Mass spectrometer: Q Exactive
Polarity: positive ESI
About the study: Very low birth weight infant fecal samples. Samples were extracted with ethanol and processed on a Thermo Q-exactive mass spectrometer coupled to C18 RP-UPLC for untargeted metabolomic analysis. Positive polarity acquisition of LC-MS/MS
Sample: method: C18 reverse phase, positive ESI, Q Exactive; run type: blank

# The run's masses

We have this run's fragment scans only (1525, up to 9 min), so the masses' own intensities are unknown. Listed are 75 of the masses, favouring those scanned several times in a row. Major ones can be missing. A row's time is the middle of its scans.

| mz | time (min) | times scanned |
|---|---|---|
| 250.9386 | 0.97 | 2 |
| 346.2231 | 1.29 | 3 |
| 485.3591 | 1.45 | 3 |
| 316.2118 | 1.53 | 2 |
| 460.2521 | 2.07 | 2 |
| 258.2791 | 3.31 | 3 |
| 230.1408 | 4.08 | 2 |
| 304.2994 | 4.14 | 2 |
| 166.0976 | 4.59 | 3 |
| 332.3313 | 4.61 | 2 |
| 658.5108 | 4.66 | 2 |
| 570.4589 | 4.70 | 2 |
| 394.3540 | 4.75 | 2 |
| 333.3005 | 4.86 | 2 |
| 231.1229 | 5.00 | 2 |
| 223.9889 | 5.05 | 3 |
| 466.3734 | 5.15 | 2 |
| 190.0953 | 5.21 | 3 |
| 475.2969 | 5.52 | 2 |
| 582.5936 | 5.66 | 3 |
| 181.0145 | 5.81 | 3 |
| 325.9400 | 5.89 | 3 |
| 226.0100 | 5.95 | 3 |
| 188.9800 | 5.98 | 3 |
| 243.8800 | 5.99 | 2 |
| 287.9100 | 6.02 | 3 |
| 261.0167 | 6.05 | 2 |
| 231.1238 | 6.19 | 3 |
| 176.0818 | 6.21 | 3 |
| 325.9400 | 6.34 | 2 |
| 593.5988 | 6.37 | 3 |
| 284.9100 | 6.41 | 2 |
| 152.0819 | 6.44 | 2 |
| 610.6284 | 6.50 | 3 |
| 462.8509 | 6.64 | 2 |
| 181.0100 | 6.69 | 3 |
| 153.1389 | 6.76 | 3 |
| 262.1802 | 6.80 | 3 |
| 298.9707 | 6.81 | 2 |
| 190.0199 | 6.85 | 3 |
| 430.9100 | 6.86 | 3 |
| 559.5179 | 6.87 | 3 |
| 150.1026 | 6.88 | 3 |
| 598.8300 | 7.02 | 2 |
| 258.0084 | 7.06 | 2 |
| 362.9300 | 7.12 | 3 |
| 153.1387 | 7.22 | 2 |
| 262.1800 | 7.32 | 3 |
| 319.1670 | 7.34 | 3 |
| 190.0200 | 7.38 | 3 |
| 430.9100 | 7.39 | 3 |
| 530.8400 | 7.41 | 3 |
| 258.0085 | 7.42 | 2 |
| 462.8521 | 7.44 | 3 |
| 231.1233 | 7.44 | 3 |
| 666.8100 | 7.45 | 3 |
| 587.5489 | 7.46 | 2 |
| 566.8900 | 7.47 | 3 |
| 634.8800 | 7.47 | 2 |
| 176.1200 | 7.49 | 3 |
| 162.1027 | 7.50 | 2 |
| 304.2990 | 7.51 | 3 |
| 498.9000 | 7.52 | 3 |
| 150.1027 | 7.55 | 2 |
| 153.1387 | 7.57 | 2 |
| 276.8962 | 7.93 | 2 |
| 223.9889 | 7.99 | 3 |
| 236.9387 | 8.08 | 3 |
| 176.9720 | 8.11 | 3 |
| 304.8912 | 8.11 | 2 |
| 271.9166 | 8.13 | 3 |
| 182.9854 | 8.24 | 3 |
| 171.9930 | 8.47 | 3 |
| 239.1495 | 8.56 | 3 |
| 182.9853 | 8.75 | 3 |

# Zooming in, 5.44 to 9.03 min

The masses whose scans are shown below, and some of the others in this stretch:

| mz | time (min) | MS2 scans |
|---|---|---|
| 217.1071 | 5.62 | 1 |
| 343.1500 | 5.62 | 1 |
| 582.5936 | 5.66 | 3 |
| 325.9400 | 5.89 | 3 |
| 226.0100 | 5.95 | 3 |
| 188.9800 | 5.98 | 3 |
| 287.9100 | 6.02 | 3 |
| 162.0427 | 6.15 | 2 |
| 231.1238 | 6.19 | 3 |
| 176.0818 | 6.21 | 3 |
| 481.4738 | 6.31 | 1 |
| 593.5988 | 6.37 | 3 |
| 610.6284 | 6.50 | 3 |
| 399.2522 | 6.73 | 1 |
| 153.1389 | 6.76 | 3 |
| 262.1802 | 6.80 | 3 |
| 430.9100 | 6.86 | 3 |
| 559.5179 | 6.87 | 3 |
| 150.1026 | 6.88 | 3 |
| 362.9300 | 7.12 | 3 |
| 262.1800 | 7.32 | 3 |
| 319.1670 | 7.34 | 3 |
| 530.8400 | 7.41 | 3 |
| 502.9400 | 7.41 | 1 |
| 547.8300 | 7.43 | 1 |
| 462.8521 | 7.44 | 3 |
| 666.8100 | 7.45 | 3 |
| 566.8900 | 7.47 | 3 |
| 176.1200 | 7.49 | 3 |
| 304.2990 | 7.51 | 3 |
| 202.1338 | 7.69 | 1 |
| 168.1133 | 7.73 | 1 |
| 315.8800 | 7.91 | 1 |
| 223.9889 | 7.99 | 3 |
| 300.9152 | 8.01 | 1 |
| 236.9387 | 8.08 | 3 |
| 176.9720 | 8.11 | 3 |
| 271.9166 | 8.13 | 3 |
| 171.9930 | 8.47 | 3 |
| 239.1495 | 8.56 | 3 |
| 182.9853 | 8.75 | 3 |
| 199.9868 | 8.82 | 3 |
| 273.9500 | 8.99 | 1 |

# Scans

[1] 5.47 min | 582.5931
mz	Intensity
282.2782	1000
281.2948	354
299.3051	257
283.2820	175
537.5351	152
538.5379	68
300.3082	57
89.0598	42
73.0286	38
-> Likely formula C36H72N2O2 ([M+NH4]+, ion C36H76N3O2+). (p = 0.83).
Ranked candidates for C36H72N2O2 [M+NH4]+:
N-[2-(hexadecanoylamino)ethyl]octadecanamide, CCCCCCCCCCCCCCCCCC(=O)NCCNC(=O)CCCCCCCCCCCCCCC, p=0.63
not listed, p=0.37
Peak assignments:
281.2948 C18H37N2+
282.2782 C18H36NO+
299.3051 C18H39N2O+
537.5351 C34H69N2O2+ (C2H7N lost)

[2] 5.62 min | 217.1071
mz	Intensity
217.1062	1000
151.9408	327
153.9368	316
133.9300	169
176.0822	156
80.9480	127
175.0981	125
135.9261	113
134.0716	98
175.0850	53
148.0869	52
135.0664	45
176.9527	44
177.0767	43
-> No confident formula. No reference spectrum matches.

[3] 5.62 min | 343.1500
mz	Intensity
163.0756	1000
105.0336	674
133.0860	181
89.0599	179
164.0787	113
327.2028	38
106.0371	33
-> By mass alone: 89.0599 C4H9O2+. Often a marker: 89.0599 (polyethylene glycol unit); isomers are possible. Candidate ion formulas, none certain: C15H23N2O7+, score 0.30. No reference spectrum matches.

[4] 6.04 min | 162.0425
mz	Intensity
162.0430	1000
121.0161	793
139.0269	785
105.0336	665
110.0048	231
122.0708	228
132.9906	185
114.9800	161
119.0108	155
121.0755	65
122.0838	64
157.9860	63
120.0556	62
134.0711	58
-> No confident formula. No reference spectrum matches.

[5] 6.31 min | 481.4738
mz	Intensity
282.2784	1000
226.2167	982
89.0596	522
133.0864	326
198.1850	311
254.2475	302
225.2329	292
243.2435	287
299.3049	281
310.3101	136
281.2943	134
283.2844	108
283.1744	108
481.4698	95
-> Likely formula C30H60N2O2 ([M+H]+, ion C30H61N2O2+). (p = 0.88).
Ranked candidates for C30H60N2O2 [M+H]+:
CCCCCCCCCCCCCCCC(=O)NCCNC(=O)CCCCCCCCCCC (in silico), p=0.16
not listed, p=0.84
Peak assignments:
198.1850 C12H24NO+
225.2329 C14H29N2+
226.2167 C14H28NO+
243.2435 C14H31N2O+
254.2475 C16H32NO+
281.2943 C18H37N2+
282.2784 C18H36NO+ (C12H25NO lost)
299.3049 C18H39N2O+ (C12H22O lost)
310.3101 C20H40NO+ (C10H21NO lost)
481.4698 C30H61N2O2+ (precursor)

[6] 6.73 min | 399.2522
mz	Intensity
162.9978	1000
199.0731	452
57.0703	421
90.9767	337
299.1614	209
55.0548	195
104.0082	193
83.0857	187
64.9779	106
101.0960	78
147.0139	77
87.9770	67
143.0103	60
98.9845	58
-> Ion formula probably C18H40O7P+. (p = 0.81).
Peak assignments:
55.0548 C4H7+
57.0703 C4H9+
83.0857 C6H11+
98.9845 H4O4P+
101.0960 C6H13O+
143.0103 C2H8O5P+
199.0731 C6H16O5P+
299.1614 C12H28O6P+ (C6H12O lost)

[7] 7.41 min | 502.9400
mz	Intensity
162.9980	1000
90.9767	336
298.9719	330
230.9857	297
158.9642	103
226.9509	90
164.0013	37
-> Likely inorganic or metal-containing ion. (p = 0.80)

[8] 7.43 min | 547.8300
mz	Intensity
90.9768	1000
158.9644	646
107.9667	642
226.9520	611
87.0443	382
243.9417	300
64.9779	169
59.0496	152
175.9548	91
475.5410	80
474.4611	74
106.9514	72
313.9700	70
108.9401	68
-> Likely inorganic or metal-containing ion. (p = 0.80)

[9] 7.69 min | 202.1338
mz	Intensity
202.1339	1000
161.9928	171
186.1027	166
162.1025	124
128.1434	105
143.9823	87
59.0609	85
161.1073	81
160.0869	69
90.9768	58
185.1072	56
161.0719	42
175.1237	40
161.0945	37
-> Ion formula probably C12H16N3+. This scan alone may not settle the call. (p = 0.79).
Peak assignments:
59.0609 C2H7N2+ (C10H9N lost)
160.0869 C9H10N3+ (C3H6 lost)
161.0945 C9H11N3+•
161.1073 C10H13N2+ (C2H3N lost)
162.1025 C9H12N3+ (C3H4 lost)
175.1237 C11H15N2+ (HCN lost)
185.1072 C12H13N2+ (NH3 lost)
186.1027 C11H12N3+ (CH4 lost)
202.1339 C12H16N3+ (precursor)

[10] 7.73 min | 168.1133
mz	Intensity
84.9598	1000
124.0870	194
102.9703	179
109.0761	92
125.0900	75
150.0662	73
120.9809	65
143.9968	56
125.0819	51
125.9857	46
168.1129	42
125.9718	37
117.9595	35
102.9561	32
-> Likely formula C8H13N3O ([M+H]+, ion C8H14N3O+). Much of the strong signal is not assigned to this ion.

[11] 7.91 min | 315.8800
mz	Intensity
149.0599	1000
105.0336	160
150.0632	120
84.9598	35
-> Likely inorganic or metal-containing ion. (p = 0.80)

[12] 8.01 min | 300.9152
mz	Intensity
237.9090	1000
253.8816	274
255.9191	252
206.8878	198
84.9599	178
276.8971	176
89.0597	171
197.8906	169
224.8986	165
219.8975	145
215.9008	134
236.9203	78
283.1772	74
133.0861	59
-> Likely inorganic or metal-containing ion. (p = 0.80)

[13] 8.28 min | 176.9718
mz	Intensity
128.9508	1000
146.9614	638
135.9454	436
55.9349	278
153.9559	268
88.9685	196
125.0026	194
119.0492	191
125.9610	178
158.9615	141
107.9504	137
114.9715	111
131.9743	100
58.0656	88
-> Likely inorganic or metal-containing ion. (p = 0.80)

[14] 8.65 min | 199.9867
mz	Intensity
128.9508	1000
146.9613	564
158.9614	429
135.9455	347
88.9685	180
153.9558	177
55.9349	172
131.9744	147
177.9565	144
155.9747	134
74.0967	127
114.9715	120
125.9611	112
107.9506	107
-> Likely inorganic or metal-containing ion. (p = 0.80)

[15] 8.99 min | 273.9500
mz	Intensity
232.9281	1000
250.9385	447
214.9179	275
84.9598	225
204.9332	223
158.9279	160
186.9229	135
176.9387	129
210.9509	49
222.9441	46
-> Likely inorganic or metal-containing ion. (p = 0.80)

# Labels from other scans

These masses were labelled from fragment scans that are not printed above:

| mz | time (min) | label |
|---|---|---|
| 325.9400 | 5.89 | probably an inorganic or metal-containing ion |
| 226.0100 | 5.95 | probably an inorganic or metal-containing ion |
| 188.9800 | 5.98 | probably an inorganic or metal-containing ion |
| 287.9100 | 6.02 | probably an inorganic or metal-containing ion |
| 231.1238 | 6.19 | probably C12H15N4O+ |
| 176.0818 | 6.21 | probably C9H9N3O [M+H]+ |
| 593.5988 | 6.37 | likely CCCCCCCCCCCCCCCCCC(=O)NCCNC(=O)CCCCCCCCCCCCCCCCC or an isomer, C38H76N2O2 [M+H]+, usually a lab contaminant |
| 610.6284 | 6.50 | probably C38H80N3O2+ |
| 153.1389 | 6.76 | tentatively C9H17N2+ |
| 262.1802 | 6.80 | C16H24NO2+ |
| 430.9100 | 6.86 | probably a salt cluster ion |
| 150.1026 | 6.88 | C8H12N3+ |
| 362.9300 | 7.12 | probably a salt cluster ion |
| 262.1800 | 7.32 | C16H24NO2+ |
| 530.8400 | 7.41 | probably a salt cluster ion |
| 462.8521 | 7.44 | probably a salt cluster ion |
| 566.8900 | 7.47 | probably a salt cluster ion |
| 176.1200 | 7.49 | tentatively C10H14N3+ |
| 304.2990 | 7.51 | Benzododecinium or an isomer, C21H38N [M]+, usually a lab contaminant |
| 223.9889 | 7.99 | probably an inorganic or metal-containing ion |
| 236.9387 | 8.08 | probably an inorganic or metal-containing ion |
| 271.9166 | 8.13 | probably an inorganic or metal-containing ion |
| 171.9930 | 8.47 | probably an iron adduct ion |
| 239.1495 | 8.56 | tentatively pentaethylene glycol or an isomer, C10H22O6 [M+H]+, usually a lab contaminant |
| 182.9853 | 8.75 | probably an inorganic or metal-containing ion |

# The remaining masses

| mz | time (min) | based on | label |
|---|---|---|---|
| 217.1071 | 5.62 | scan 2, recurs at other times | unlabelled (perhaps background, or a peak's tail) |
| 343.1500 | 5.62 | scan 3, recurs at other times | unlabelled (perhaps background, or a peak's tail) |
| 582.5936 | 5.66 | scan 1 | probably C36H72N2O2 [M+NH4]+ |
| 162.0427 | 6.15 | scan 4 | unlabelled |
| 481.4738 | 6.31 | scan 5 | probably C30H60N2O2 [M+H]+ |
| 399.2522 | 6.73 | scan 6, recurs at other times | tentatively C18H40O7P+ (perhaps background, or a peak's tail) |
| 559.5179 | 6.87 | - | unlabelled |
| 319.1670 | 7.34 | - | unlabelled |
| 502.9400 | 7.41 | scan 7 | probably an inorganic or metal-containing ion |
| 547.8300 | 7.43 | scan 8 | probably an inorganic or metal-containing ion |
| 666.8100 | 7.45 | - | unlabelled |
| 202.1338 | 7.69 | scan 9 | tentatively C12H16N3+ |
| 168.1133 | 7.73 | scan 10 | probably C8H13N3O [M+H]+ (the spectrum may be mixed) |
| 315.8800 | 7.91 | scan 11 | probably an inorganic or metal-containing ion |
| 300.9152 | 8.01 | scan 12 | probably an inorganic or metal-containing ion |
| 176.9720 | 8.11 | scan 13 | probably an inorganic or metal-containing ion |
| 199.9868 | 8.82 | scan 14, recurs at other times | probably an inorganic or metal-containing ion (perhaps background, or a peak's tail) |
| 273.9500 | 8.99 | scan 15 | probably an inorganic or metal-containing ion |